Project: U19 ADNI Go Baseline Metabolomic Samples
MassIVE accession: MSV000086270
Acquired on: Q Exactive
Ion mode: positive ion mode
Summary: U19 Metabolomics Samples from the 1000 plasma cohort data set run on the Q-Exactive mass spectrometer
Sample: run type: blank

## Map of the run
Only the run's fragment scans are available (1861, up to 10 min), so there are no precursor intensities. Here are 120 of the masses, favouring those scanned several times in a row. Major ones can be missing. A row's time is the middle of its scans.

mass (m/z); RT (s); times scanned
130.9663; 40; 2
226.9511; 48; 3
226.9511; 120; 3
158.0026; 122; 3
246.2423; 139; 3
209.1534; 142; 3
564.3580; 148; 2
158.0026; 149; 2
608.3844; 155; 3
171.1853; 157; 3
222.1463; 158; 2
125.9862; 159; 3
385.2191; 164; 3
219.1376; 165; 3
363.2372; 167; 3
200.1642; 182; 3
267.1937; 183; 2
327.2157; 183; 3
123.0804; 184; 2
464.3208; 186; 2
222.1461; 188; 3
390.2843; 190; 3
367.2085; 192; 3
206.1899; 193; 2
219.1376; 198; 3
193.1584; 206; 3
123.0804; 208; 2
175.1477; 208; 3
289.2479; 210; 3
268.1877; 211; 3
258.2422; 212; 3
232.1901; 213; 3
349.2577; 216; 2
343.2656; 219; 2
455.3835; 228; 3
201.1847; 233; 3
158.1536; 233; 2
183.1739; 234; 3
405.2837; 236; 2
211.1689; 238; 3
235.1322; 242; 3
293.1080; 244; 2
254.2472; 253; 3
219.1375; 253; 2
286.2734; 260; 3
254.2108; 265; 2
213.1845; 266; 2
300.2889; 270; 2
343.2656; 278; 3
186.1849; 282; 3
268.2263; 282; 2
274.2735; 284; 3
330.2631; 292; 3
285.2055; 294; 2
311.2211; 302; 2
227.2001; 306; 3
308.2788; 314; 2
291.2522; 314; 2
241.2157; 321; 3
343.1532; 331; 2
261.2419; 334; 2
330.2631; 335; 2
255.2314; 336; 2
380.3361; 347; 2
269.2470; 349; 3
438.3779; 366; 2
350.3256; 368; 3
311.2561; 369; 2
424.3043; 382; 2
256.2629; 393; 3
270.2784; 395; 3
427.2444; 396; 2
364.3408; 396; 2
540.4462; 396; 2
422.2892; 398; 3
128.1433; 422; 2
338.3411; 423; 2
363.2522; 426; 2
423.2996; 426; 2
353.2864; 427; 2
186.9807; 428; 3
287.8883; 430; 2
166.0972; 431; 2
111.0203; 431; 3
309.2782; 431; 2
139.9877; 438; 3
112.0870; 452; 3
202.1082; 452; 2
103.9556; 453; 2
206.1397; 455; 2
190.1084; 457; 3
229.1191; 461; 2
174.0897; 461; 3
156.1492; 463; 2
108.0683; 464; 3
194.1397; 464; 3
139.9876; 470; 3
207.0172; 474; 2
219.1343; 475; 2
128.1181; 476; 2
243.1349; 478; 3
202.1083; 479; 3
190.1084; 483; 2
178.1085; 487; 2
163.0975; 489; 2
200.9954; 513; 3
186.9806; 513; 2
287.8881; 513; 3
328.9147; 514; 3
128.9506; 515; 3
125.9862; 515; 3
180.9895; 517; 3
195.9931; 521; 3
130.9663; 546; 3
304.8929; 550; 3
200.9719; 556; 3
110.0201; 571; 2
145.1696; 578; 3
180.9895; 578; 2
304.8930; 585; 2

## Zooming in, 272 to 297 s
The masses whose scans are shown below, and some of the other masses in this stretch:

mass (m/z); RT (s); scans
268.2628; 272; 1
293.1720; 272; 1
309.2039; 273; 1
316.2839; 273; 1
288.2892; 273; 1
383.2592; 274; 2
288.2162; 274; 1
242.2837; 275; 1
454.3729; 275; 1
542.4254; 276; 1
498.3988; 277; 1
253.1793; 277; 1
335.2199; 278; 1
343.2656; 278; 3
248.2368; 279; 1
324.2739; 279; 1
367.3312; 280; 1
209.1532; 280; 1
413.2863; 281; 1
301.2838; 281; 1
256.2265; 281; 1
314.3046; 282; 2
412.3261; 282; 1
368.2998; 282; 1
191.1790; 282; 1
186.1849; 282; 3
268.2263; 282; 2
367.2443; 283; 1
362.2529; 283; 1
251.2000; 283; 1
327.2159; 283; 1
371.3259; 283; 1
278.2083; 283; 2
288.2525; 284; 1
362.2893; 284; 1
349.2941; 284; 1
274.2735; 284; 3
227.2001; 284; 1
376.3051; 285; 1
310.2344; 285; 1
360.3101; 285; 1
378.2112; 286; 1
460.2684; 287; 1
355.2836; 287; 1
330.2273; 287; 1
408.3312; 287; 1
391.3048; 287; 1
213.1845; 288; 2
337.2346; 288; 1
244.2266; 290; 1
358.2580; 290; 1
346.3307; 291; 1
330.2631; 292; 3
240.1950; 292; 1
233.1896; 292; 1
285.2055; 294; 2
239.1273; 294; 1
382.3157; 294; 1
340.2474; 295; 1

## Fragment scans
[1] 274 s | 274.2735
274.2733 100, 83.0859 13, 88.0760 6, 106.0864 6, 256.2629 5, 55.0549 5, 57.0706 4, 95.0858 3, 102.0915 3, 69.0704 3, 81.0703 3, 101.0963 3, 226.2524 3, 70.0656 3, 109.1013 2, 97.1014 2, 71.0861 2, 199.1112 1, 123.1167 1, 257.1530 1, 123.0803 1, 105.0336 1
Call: Ion formula C16H36NO2+; adduct and structure open. Confidence 1.00.
Annotated peaks: 55.0549 = C4H7+; 57.0706 = C4H9+; 69.0704 = C5H9+; 71.0861 = C5H11+; 81.0703 = C6H9+; 83.0859 = C6H11+; 95.0858 = C7H11+; 97.1014 = C7H13+; 101.0963 = C6H13O+ (loss of C10H23NO); 109.1013 = C8H13+; 226.2524 = C15H32N+ (loss of CH4O2); 256.2629 = C16H34NO+ (loss of H2O); 274.2733 = C16H36NO2+ precursor

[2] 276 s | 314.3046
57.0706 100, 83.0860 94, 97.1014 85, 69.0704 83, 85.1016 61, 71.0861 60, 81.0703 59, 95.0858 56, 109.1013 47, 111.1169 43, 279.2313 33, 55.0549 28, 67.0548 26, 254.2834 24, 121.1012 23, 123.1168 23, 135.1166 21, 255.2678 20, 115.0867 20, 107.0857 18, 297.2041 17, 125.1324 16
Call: Ion formula C19H40NO2+; adduct and structure open. Confidence 0.99.
Annotated peaks: 55.0549 = C4H7+; 57.0706 = C4H9+; 67.0548 = C5H7+; 69.0704 = C5H9+; 71.0861 = C5H11+; 81.0703 = C6H9+; 83.0860 = C6H11+; 85.1016 = C6H13+; 95.0858 = C7H11+; 97.1014 = C7H13+; 107.0857 = C8H11+; 109.1013 = C8H13+; 111.1169 = C8H15+; 125.1324 = C9H17+ (loss of C10H23NO2); 255.2678 = C17H35O+ (loss of C2H5NO)

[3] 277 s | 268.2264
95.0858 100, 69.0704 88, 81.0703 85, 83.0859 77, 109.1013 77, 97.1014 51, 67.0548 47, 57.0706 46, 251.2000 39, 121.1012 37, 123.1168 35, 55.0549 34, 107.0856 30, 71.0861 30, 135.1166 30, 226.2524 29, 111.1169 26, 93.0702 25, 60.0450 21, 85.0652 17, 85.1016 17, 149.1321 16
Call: Ion formula C16H30NO2+; adduct and structure open. Confidence 0.99.
Annotated peaks: 55.0549 = C4H7+; 57.0706 = C4H9+; 60.0450 = C2H6NO+; 67.0548 = C5H7+; 69.0704 = C5H9+ (loss of C11H21NO2); 71.0861 = C5H11+ (loss of C11H19NO2); 81.0703 = C6H9+ (loss of C10H21NO2); 83.0859 = C6H11+ (loss of C10H19NO2); 85.0652 = C5H9O+ (loss of C11H21NO); 85.1016 = C6H13+ (loss of C10H17NO2); 93.0702 = C7H9+ (loss of C9H21NO2); 95.0858 = C7H11+ (loss of C9H19NO2); 97.1014 = C7H13+ (loss of C9H17NO2); 107.0856 = C8H11+ (loss of C8H19NO2); 109.1013 = C8H13+ (loss of C8H17NO2); 111.1169 = C8H15+ (loss of C8H15NO2); 149.1321 = C11H17+ (loss of C5H13NO2); 251.2000 = C16H27O2+ (loss of NH3)

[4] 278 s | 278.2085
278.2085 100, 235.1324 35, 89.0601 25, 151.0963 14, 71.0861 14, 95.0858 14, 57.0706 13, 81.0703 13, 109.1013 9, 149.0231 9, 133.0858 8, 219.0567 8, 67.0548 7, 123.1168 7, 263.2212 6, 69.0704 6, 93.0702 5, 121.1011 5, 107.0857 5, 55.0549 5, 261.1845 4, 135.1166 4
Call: Ion formula C15H29NNaO2+; adduct and structure open. Another ion of the same compound would help confirm this. Confidence 0.98.
Annotated peaks: 55.0549 = C4H7+; 57.0706 = C4H9+; 67.0548 = C5H7+; 69.0704 = C5H9+; 71.0861 = C5H11+; 81.0703 = C6H9+ (loss of C9H20NNaO2); 93.0702 = C7H9+; 95.0858 = C7H11+ (loss of C8H18NNaO2); 107.0857 = C8H11+; 109.1013 = C8H13+ (loss of C7H16NNaO2); 278.2085 = C15H29NNaO2+ precursor

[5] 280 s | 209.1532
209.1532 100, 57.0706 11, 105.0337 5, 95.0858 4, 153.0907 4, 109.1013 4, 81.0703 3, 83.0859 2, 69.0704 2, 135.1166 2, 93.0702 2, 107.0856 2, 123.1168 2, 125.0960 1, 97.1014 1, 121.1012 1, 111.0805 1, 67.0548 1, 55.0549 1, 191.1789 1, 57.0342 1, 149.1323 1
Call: Ion formula C13H21O2+; adduct and structure open. Confidence 0.98.
Annotated peaks: 55.0549 = C4H7+ (loss of C9H14O2); 57.0342 = C3H5O+ (loss of C10H16O); 57.0706 = C4H9+ (loss of C9H12O2); 67.0548 = C5H7+ (loss of C8H14O2); 69.0704 = C5H9+ (loss of C8H12O2); 81.0703 = C6H9+ (loss of C7H12O2); 83.0859 = C6H11+ (loss of C7H10O2); 93.0702 = C7H9+ (loss of C6H12O2); 95.0858 = C7H11+ (loss of C6H10O2); 97.1014 = C7H13+ (loss of C6H8O2); 105.0337 = C7H5O+; 107.0856 = C8H11+ (loss of C5H10O2); 109.1013 = C8H13+ (loss of C5H8O2); 111.0805 = C7H11O+ (loss of C6H10O); 125.0960 = C8H13O+ (loss of C5H8O); 149.1323 = C11H17+ (loss of C2H4O2); 153.0907 = C9H13O2+ (loss of C4H8); 209.1532 = C13H21O2+ precursor

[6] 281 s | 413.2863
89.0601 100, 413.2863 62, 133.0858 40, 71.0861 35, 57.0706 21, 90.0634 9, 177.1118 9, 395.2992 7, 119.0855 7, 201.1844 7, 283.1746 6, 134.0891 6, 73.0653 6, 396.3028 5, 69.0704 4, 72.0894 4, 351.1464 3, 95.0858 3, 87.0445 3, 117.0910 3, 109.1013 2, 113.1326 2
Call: Small ions: 133.0858 C6H13O3+, 119.0855 C9H11+, 89.0601 C4H9O2+, 73.0653 C4H9O+, 71.0861 C5H11+. No confident formula. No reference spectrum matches.

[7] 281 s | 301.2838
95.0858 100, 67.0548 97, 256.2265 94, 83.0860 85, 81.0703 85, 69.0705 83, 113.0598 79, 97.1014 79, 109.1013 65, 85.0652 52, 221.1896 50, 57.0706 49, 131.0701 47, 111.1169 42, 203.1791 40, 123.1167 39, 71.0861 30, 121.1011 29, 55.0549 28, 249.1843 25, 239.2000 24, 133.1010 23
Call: Losses from the precursor: C2H7N to 256.2265. Small ions: 111.1169 C8H15+, 97.1014 C7H13+, 95.0858 C7H11+, 85.0652 C5H9O+, 83.0860 C6H11+, 81.0703 C6H9+, 71.0861 C5H11+. No confident formula. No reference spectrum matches.

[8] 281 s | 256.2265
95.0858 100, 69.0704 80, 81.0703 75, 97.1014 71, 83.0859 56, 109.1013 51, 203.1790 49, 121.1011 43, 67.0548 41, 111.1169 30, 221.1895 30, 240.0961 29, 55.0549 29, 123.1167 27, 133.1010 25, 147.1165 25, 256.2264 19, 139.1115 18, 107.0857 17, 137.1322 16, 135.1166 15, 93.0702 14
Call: Ion formula C15H30NO2+; adduct and structure open. Confidence 1.00.
Annotated peaks: 55.0549 = C4H7+; 67.0548 = C5H7+ (loss of C10H23NO2); 69.0704 = C5H9+ (loss of C10H21NO2); 81.0703 = C6H9+ (loss of C9H21NO2); 83.0859 = C6H11+ (loss of C9H19NO2); 93.0702 = C7H9+; 95.0858 = C7H11+ (loss of C8H19NO2); 97.1014 = C7H13+ (loss of C8H17NO2); 107.0857 = C8H11+; 109.1013 = C8H13+ (loss of C7H17NO2); 111.1169 = C8H15+ (loss of C7H15NO2); 133.1010 = C10H13+; 137.1322 = C10H17+ (loss of C5H13NO2); 139.1115 = C9H15O+ (loss of C6H15NO); 203.1790 = C15H23+ (loss of 2 H2O + NH3); 221.1895 = C15H25O+ (loss of H2O + NH3); 256.2264 = C15H30NO2+ precursor

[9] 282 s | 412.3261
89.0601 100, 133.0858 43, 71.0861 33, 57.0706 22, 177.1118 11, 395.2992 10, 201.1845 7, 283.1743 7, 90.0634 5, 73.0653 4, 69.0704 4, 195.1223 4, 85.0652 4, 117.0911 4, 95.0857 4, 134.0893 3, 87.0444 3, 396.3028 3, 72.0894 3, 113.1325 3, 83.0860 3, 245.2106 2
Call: Ion C20H46NO7+, likely [M+NH4]+ of C20H42O7; structure open. Confidence 0.97. Class: Organooxygen compounds.
Annotated peaks: 57.0706 = C4H9+; 69.0704 = C5H9+; 71.0861 = C5H11+; 73.0653 = C4H9O+; 89.0601 = C4H9O2+; 133.0858 = C6H13O3+; 177.1118 = C8H17O4+; 195.1223 = C8H19O5+; 201.1845 = C12H25O2+
Ranked candidates for C20H42O7 [M+NH4]+: CCCCCCCCOCCOCCOCCOCCOCCOCCO: 0.47; CCCCC(CC)COCCOCCOCCOCCOCCOCCO: 0.04; not listed: 0.49

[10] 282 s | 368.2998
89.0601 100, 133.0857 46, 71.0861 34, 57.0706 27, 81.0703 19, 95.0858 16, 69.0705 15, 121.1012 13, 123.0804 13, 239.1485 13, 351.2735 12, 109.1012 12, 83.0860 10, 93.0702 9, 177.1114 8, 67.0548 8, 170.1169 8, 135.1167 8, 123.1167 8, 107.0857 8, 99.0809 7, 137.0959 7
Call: Ion C18H42NO6+, likely [M+NH4]+ of C18H38O6; structure open. Confidence 0.98. Class: Organooxygen compounds.
Annotated peaks: 57.0706 = C4H9+; 67.0548 = C5H7+; 69.0705 = C5H9+; 71.0861 = C5H11+; 81.0703 = C6H9+; 83.0860 = C6H11+; 89.0601 = C4H9O2+; 93.0702 = C7H9+; 95.0858 = C7H11+; 99.0809 = C6H11O+; 107.0857 = C8H11+; 109.1012 = C8H13+; 123.0804 = C8H11O+; 133.0857 = C6H13O3+; 137.0959 = C9H13O+; 170.1169 = C9H16NO2+; 177.1114 = C8H17O4+; 239.1485 = C10H23O6+ (loss of C8H19N); 351.2735 = C18H39O6+ (loss of NH3)
Ranked candidates for C18H38O6 [M+NH4]+: 3,6,9,12,15-Pentaoxatricosan-1-ol, CCCCCCCCOCCOCCOCCOCCOCCO: 0.41; not listed: 0.59

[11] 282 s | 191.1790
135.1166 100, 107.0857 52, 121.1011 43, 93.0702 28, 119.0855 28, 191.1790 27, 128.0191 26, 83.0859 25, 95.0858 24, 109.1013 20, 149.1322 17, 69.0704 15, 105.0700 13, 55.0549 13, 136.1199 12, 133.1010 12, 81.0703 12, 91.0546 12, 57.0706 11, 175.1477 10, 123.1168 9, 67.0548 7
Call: Ion formula C14H23+; adduct and structure open. Confidence 1.00.
Annotated peaks: 55.0549 = C4H7+ (loss of C10H16); 57.0706 = C4H9+ (loss of C10H14); 67.0548 = C5H7+ (loss of C9H16); 69.0704 = C5H9+ (loss of C9H14); 81.0703 = C6H9+ (loss of C8H14); 83.0859 = C6H11+ (loss of C8H12); 91.0546 = C7H7+ (loss of C7H16); 93.0702 = C7H9+ (loss of C7H14); 95.0858 = C7H11+ (loss of C7H12); 105.0700 = C8H9+ (loss of C6H14); 107.0857 = C8H11+ (loss of C6H12); 109.1013 = C8H13+ (loss of C6H10); 119.0855 = C9H11+ (loss of C5H12); 133.1010 = C10H13+ (loss of C4H10); 149.1322 = C11H17+ (loss of C3H6); 175.1477 = C13H19+ (loss of CH4); 191.1790 = C14H23+ precursor

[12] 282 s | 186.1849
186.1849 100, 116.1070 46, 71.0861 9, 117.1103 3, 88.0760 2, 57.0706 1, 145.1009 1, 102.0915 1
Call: Ion C11H24NO+, likely [M+H]+ of C11H23NO; structure open. Confidence 0.98.
Annotated peaks: 71.0861 = C5H11+ (loss of C6H13NO); 116.1070 = C6H14NO+ (loss of C5H10); 186.1849 = C11H24NO+ precursor
Ranked candidates for C11H23NO [M+H]+: 4-methyl-N-(2-methylbutyl)pentanamide, CCC(C)CNC(=O)CCC(C)C: 0.18; CCC(C)CNC(=O)C(C)C(C)C (in silico): 0.13; N-[(2S)-2-methylbutyl]hexanamide, CCCCCC(=O)NCC(C)CC: 0.11; N-pentylhexanamide, CCCCCNC(=O)CCCCC: 0.05; 3-methyl-N-(2-methylbutyl)pentanamide, CCC(C)CNC(=O)CC(C)CC: 0.03; not listed: 0.50

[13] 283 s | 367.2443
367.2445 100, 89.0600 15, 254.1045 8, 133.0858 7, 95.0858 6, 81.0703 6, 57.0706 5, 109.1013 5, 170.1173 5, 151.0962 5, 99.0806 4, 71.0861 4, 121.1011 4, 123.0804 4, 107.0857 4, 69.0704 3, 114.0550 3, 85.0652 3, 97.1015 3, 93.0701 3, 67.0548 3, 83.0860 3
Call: Ion C19H36NaO5+, likely [M+Na]+ of C19H36O5; structure open. Another ion of the same compound would help confirm this. Confidence 0.90.
Annotated peaks: 57.0706 = C4H9+; 67.0548 = C5H7+; 69.0704 = C5H9+; 71.0861 = C5H11+; 81.0703 = C6H9+; 83.0860 = C6H11+; 85.0652 = C5H9O+; 93.0701 = C7H9+; 95.0858 = C7H11+; 97.1015 = C7H13+; 99.0806 = C6H11O+; 107.0857 = C8H11+; 109.1013 = C8H13+; 123.0804 = C8H11O+; 151.0962 = C6H15O4+; 367.2445 = C19H36NaO5+ precursor

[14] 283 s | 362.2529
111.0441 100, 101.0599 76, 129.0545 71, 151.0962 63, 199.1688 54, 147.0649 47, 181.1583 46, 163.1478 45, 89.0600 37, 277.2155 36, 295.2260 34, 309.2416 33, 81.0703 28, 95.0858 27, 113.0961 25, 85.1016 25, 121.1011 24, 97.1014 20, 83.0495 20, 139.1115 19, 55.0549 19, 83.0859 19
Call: Ion C18H36NO6+, likely [M+NH4]+ of C18H32O6; structure open. Confidence 0.95. Class: Fatty Acyls.
Annotated peaks: 55.0549 = C4H7+; 81.0703 = C6H9+; 83.0495 = C5H7O+; 83.0859 = C6H11+; 85.1016 = C6H13+; 89.0600 = C4H9O2+; 95.0858 = C7H11+; 97.1014 = C7H13+; 101.0599 = C5H9O2+; 111.0441 = C6H7O2+; 113.0961 = C7H13O+; 129.0545 = C6H9O3+; 139.1115 = C9H15O+; 147.0649 = C6H11O4+; 151.0962 = C6H15O4+; 163.1478 = C12H19+; 181.1583 = C12H21O+ (loss of C6H15NO5); 199.1688 = C12H23O2+ (loss of C6H13NO4)
Ranked candidates for C18H32O6 [M+NH4]+: O=C(O)CCCCCCCCCCCOC(=O)CCCCC(=O)O (in silico): 0.12; not listed: 0.88

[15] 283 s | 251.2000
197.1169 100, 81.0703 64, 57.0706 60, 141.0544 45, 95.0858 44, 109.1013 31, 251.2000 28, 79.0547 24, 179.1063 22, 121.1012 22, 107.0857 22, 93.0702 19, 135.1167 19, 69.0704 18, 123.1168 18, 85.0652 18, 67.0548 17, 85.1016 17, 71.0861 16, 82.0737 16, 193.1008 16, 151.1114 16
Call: Ion formula C16H27O2+; adduct and structure open. Possibly formed in the source. Confidence 1.00.
Annotated peaks: 57.0706 = C4H9+ (loss of C12H18O2); 67.0548 = C5H7+ (loss of C11H20O2); 69.0704 = C5H9+ (loss of C11H18O2); 71.0861 = C5H11+ (loss of C11H16O2); 79.0547 = C6H7+ (loss of C10H20O2); 81.0703 = C6H9+ (loss of C10H18O2); 85.0652 = C5H9O+ (loss of C11H18O); 85.1016 = C6H13+ (loss of C10H14O2); 93.0702 = C7H9+ (loss of C9H18O2); 95.0858 = C7H11+ (loss of C9H16O2); 107.0857 = C8H11+ (loss of C8H16O2); 109.1013 = C8H13+ (loss of C8H14O2); 151.1114 = C10H15O+ (loss of C6H12O); 179.1063 = C11H15O2+ (loss of C5H12); 251.2000 = C16H27O2+ precursor

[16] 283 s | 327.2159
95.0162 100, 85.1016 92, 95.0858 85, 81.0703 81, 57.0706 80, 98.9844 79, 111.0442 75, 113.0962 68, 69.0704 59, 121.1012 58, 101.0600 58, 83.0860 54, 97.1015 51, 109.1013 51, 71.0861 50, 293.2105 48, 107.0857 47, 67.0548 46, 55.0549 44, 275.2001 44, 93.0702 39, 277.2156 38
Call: Comes out with scan 14, and the two masses fit one molecule, C18H32O6, as [M+NH4]+ there and [M+H-H2O]+ here. So this ion is probably C18H31O5+.
Annotated peaks: 55.0549 = C4H7+; 57.0706 = C4H9+; 67.0548 = C5H7+; 69.0704 = C5H9+; 71.0861 = C5H11+; 81.0703 = C6H9+; 83.0860 = C6H11+; 85.1016 = C6H13+; 93.0702 = C7H9+; 95.0858 = C7H11+; 97.1015 = C7H13+; 101.0600 = C5H9O2+; 107.0857 = C8H11+; 109.1013 = C8H13+; 111.0442 = C6H7O2+; 113.0962 = C7H13O+

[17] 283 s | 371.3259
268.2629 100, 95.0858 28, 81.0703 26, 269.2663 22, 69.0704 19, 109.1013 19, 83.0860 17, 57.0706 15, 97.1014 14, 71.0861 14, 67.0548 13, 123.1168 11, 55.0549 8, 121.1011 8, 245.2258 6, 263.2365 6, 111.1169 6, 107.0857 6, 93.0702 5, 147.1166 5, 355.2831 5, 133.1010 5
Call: Ion formula C21H43N2O3+; adduct and structure open. Confidence 1.00.
Annotated peaks: 55.0549 = C4H7+; 57.0706 = C4H9+; 67.0548 = C5H7+; 69.0704 = C5H9+; 71.0861 = C5H11+; 81.0703 = C6H9+; 83.0860 = C6H11+; 93.0702 = C7H9+; 95.0858 = C7H11+; 97.1014 = C7H13+; 107.0857 = C8H11+; 109.1013 = C8H13+; 111.1169 = C8H15+; 133.1010 = C10H13+; 147.1166 = C11H15+; 245.2258 = C18H29+; 263.2365 = C18H31O+; 268.2629 = C17H34NO+ (loss of C4H9NO2)

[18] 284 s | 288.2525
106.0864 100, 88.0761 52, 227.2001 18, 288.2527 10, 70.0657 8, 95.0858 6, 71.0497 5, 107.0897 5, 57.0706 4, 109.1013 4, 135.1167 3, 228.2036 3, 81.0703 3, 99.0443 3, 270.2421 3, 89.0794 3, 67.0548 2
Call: Putatively Lauryl diethanolamide (C16H33NO3, [M+H]+): C(CO)N(CCO)C(=O)CCCCCCCCCCC Chain isomers are possible.
Annotated peaks: 57.0706 = C4H9+; 67.0548 = C5H7+; 70.0657 = C4H8N+; 81.0703 = C6H9+; 88.0761 = C4H10NO+; 95.0858 = C7H11+; 106.0864 = C4H12NO2+ (loss of C12H22O); 109.1013 = C8H13+; 227.2001 = C14H27O2+ (loss of C2H7NO); 270.2421 = C16H32NO2+ (loss of H2O); 288.2527 = C16H34NO3+ precursor

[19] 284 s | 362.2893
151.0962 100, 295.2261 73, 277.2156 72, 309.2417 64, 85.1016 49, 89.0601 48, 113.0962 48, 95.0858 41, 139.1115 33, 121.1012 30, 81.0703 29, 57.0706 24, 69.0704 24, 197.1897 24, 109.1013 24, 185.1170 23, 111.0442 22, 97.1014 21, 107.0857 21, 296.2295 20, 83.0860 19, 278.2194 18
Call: Comes out with scan 13, and the two masses fit one molecule, C19H36O5, as [M+Na]+ there and [M+NH4]+ here. So this ion is probably C19H40NO5+.
Annotated peaks: 57.0706 = C4H9+; 69.0704 = C5H9+; 81.0703 = C6H9+; 83.0860 = C6H11+; 85.1016 = C6H13+; 95.0858 = C7H11+; 97.1014 = C7H13+; 107.0857 = C8H11+; 109.1013 = C8H13+; 111.0442 = C6H7O2+; 113.0962 = C7H13O+; 139.1115 = C9H15O+; 151.0962 = C6H15O4+; 185.1170 = C10H17O3+; 197.1897 = C13H25O+ (loss of C6H15NO4); 277.2156 = C18H29O2+; 295.2261 = C18H31O3+

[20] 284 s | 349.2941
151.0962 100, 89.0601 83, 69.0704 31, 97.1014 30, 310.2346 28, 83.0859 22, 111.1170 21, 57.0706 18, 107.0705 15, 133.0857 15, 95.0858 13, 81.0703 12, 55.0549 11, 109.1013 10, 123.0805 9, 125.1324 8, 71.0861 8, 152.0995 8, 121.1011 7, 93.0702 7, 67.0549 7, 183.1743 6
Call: Tentatively 2-[2-[2-(2-undecoxyethoxy)ethoxy]ethoxy]ethanol, CCCCCCCCCCCOCCOCCOCCOCCO or a related isomer (C19H40O5, [M+H]+). Confidence 0.50.
Annotated peaks: 55.0549 = C4H7+; 57.0706 = C4H9+; 67.0549 = C5H7+; 69.0704 = C5H9+; 71.0861 = C5H11+; 81.0703 = C6H9+; 83.0859 = C6H11+; 93.0702 = C7H9+; 95.0858 = C7H11+; 97.1014 = C7H13+; 107.0705 = C4H11O3+; 109.1013 = C8H13+; 111.1170 = C8H15+; 123.0805 = C8H11O+; 125.1324 = C9H17+; 151.0962 = C6H15O4+ (loss of C13H26O); 183.1743 = C12H23O+

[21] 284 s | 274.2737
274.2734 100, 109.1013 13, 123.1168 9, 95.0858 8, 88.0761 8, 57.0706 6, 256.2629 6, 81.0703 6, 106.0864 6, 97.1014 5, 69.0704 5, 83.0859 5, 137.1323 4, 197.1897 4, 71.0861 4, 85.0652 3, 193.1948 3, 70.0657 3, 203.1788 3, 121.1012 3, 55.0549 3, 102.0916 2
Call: Ion formula C16H36NO2+; adduct and structure open. Confidence 1.00.
Annotated peaks: 55.0549 = C4H7+; 57.0706 = C4H9+; 69.0704 = C5H9+; 71.0861 = C5H11+; 81.0703 = C6H9+; 83.0859 = C6H11+; 85.0652 = C5H9O+; 95.0858 = C7H11+; 97.1014 = C7H13+; 109.1013 = C8H13+; 137.1323 = C10H17+; 193.1948 = C14H25+; 197.1897 = C13H25O+; 256.2629 = C16H34NO+ (loss of H2O); 274.2734 = C16H36NO2+ precursor

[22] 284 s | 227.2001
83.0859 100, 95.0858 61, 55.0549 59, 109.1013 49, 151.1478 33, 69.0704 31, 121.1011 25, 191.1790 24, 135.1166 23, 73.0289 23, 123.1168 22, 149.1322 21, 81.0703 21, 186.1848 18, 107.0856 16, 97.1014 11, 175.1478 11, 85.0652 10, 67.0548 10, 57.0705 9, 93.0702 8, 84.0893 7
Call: Ion C14H27O2+, likely [M+H]+ of C14H26O2; structure open. Confidence 0.86.
Annotated peaks: 55.0549 = C4H7+ (loss of C10H20O2); 57.0705 = C4H9+ (loss of C10H18O2); 67.0548 = C5H7+ (loss of C9H20O2); 69.0704 = C5H9+ (loss of C9H18O2); 73.0289 = C3H5O2+ (loss of C11H22); 81.0703 = C6H9+ (loss of C8H18O2); 83.0859 = C6H11+ (loss of C8H16O2); 85.0652 = C5H9O+ (loss of C9H18O); 93.0702 = C7H9+; 95.0858 = C7H11+ (loss of C7H16O2); 97.1014 = C7H13+ (loss of C7H14O2); 107.0856 = C8H11+; 109.1013 = C8H13+ (loss of C6H14O2); 149.1322 = C11H17+; 151.1478 = C11H19+ (loss of C3H8O2); 175.1478 = C13H19+; 191.1790 = C14H23+ (loss of 2 H2O)
Ranked candidates for C14H26O2 [M+H]+: oxacyclopentadecan-8-one, O=C1CCCCCCCOCCCCCC1: 0.06; 14-hydroxytetradec-9-en-2-one, CC(=O)CCCCCCC=CCCCCO: 0.05; tetradeca-5,9-diene-1,14-diol, OCCCCC=CCCC=CCCCCO: 0.04; not listed: 0.85

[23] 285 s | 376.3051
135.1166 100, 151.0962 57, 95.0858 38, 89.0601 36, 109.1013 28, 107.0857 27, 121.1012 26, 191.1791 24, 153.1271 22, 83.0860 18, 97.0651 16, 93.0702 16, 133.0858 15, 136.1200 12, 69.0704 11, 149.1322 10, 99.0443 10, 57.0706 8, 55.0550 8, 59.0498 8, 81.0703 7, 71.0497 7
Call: Ion C20H42NO5+, likely [M+NH4]+ of C20H38O5; structure open. Confidence 0.87.
Annotated peaks: 55.0550 = C4H7+; 57.0706 = C4H9+; 59.0498 = C3H7O+; 69.0704 = C5H9+; 71.0497 = C4H7O+; 81.0703 = C6H9+; 83.0860 = C6H11+; 93.0702 = C7H9+; 95.0858 = C7H11+; 97.0651 = C6H9O+; 99.0443 = C5H7O2+; 107.0857 = C8H11+; 109.1013 = C8H13+; 149.1322 = C11H17+; 151.0962 = C6H15O4+; 153.1271 = C10H17O+; 191.1791 = C14H23+

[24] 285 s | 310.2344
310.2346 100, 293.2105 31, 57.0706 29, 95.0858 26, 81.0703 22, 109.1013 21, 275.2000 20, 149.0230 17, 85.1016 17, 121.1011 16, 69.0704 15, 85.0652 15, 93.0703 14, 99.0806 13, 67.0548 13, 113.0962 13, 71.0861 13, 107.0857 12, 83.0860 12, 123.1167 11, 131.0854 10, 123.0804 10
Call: Appears at about the same time as scan 18, and together they fit one molecule, C16H33NO3, as [M+H]+ there and [M+Na]+ here. The ion is then C16H33NNaO3+.
Annotated peaks: 57.0706 = C4H9+; 67.0548 = C5H7+; 69.0704 = C5H9+; 71.0861 = C5H11+; 81.0703 = C6H9+; 83.0860 = C6H11+; 85.0652 = C5H9O+; 85.1016 = C6H13+; 93.0703 = C7H9+; 95.0858 = C7H11+; 99.0806 = C6H11O+; 107.0857 = C8H11+; 109.1013 = C8H13+; 113.0962 = C7H13O+ (loss of C9H20NNaO2); 123.0804 = C8H11O+; 131.0854 = C10H11+; 310.2346 = C16H33NNaO3+ precursor

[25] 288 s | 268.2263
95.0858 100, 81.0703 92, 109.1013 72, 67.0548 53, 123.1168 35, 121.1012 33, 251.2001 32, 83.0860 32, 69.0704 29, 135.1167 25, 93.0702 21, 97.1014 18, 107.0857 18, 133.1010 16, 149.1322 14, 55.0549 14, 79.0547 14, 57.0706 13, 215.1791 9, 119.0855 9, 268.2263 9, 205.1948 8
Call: Ion formula C16H30NO2+; adduct and structure open. Confidence 0.97.
Annotated peaks: 55.0549 = C4H7+; 57.0706 = C4H9+; 67.0548 = C5H7+; 69.0704 = C5H9+ (loss of C11H21NO2); 79.0547 = C6H7+ (loss of C10H23NO2); 81.0703 = C6H9+ (loss of C10H21NO2); 83.0860 = C6H11+ (loss of C10H19NO2); 93.0702 = C7H9+ (loss of C9H21NO2); 95.0858 = C7H11+ (loss of C9H19NO2); 97.1014 = C7H13+ (loss of C9H17NO2); 107.0857 = C8H11+ (loss of C8H19NO2); 109.1013 = C8H13+ (loss of C8H17NO2); 119.0855 = C9H11+; 133.1010 = C10H13+; 149.1322 = C11H17+ (loss of C5H13NO2); 205.1948 = C15H25+ (loss of CH5NO2); 215.1791 = C16H23+ (loss of 2 H2O + NH3); 251.2001 = C16H27O2+ (loss of NH3); 268.2263 = C16H30NO2+ precursor

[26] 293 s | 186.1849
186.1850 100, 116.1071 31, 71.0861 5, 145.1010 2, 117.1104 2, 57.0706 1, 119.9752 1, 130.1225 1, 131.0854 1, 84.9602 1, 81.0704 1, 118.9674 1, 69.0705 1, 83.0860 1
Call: Ion C11H24NO+, likely [M+H]+ of C11H23NO; structure open. Confidence 0.97.
Annotated peaks: 57.0706 = C4H9+ (loss of C7H15NO); 71.0861 = C5H11+ (loss of C6H13NO); 116.1071 = C6H14NO+ (loss of C5H10); 186.1850 = C11H24NO+ precursor
Ranked candidates for C11H23NO [M+H]+: 4-methyl-N-(2-methylbutyl)pentanamide, CCC(C)CNC(=O)CCC(C)C: 0.18; CCC(C)CNC(=O)C(C)C(C)C (in silico): 0.13; N-[(2S)-2-methylbutyl]hexanamide, CCCCCC(=O)NCC(C)CC: 0.11; N-pentylhexanamide, CCCCCNC(=O)CCCCC: 0.05; 3-methyl-N-(2-methylbutyl)pentanamide, CCC(C)CNC(=O)CC(C)CC: 0.03; not listed: 0.50

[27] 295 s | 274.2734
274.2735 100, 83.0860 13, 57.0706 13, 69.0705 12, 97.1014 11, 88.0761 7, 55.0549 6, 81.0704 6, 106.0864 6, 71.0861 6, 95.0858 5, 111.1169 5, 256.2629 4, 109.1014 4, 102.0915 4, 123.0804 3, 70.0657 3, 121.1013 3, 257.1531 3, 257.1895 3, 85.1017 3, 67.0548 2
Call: Ion formula C16H36NO2+; adduct and structure open. Confidence 0.99.
Annotated peaks: 55.0549 = C4H7+; 57.0706 = C4H9+; 67.0548 = C5H7+; 69.0705 = C5H9+; 71.0861 = C5H11+; 81.0704 = C6H9+; 83.0860 = C6H11+; 85.1017 = C6H13+ (loss of C10H23NO2); 95.0858 = C7H11+; 97.1014 = C7H13+; 109.1014 = C8H13+; 111.1169 = C8H15+; 256.2629 = C16H34NO+ (loss of H2O); 274.2735 = C16H36NO2+ precursor

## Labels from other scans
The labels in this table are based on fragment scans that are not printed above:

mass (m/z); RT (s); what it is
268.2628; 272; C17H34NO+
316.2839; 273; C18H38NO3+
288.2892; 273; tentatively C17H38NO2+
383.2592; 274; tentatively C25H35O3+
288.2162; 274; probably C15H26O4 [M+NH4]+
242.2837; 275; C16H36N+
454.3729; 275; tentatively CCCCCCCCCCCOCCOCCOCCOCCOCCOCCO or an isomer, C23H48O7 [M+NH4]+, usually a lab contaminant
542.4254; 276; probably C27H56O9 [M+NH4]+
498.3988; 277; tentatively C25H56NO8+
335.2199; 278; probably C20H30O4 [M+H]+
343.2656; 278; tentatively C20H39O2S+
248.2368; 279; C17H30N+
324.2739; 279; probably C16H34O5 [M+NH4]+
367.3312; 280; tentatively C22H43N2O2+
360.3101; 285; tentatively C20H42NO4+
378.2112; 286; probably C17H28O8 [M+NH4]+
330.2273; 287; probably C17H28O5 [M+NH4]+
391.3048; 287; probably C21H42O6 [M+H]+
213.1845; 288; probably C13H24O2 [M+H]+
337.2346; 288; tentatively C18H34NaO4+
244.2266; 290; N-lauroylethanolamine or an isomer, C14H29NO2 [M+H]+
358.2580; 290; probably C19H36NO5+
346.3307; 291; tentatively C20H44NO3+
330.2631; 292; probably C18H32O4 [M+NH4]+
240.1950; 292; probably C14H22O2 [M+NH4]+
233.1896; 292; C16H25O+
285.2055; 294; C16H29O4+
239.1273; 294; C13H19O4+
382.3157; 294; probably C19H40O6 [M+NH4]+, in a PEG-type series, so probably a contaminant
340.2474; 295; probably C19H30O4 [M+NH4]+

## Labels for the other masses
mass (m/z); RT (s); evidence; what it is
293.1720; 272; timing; probably [M+Na]+ of the molecule that gives 288.2162 (C15H26O4)
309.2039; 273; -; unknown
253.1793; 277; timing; probably [M+H-H2O]+ of the molecule that gives 288.2162 (C15H26O4)
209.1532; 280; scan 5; C13H21O2+
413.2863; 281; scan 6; unknown
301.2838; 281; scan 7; unknown
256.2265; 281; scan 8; C15H30NO2+
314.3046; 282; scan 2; C19H40NO2+
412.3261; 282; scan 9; probably C20H42O7 [M+NH4]+
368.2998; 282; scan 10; probably C18H38O6 [M+NH4]+
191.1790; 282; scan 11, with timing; probably [M+H-2H2O]+ of the molecule that gives 227.2001 (C14H26O2)
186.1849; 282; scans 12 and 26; probably C11H23NO [M+H]+
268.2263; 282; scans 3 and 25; C16H30NO2+
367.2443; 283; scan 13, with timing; probably [M+Na]+ of the molecule that gives 362.2893 (C19H36O5)
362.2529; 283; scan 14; probably C18H32O6 [M+NH4]+
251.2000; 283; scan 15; C16H27O2+
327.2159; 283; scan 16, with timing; probably [M+H-H2O]+ of the molecule that gives 362.2529 (C18H32O6)
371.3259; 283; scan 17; C21H43N2O3+
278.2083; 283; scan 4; probably C15H29NNaO2+
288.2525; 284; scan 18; putatively Lauryl diethanolamide or an isomer, C16H33NO3 [M+H]+, usually a lab contaminant
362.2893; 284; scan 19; probably C19H36O5 [M+NH4]+
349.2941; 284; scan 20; tentatively 2-[2-[2-(2-undecoxyethoxy)ethoxy]ethoxy]ethanol or an isomer, C19H40O5 [M+H]+, usually a lab contaminant
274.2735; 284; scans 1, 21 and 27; C16H36NO2+
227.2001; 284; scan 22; probably C14H26O2 [M+H]+
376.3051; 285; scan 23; probably C20H38O5 [M+NH4]+
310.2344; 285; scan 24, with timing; probably [M+Na]+ of the molecule that gives 288.2525 (putatively Lauryl diethanolamide or an isomer), usually a lab contaminant
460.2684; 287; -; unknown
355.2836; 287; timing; probably [M+H-2H2O]+ of the molecule that gives 391.3048 (C21H42O6)
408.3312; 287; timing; probably [M+NH4]+ of the molecule that gives 391.3048 (C21H42O6)

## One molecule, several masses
- At 274 s, 3 masses probably come from one molecule, C15H26O4: 288.2162 [M+NH4]+, 293.1720 [M+Na]+ and 253.1793 [M+H-H2O]+.
- At 283 s, 2 masses probably come from one molecule, C18H32O6: 362.2529 [M+NH4]+ and 327.2159 [M+H-H2O]+.
- At 284 s, 2 masses probably come from one molecule, putatively Lauryl diethanolamide or an isomer (C16H33NO3), usually a lab contaminant: 288.2525 [M+H]+ and 310.2344 [M+Na]+.
- At 284 s, 2 masses probably come from one molecule, C19H36O5: 362.2893 [M+NH4]+ and 367.2443 [M+Na]+.
- At 284 s, 2 masses probably come from one molecule, C14H26O2: 227.2001 [M+H]+ and 191.1790 [M+H-2H2O]+.
- At 287 s, 3 masses probably come from one molecule, C21H42O6: 391.3048 [M+H]+, 408.3312 [M+NH4]+ and 355.2836 [M+H-2H2O]+.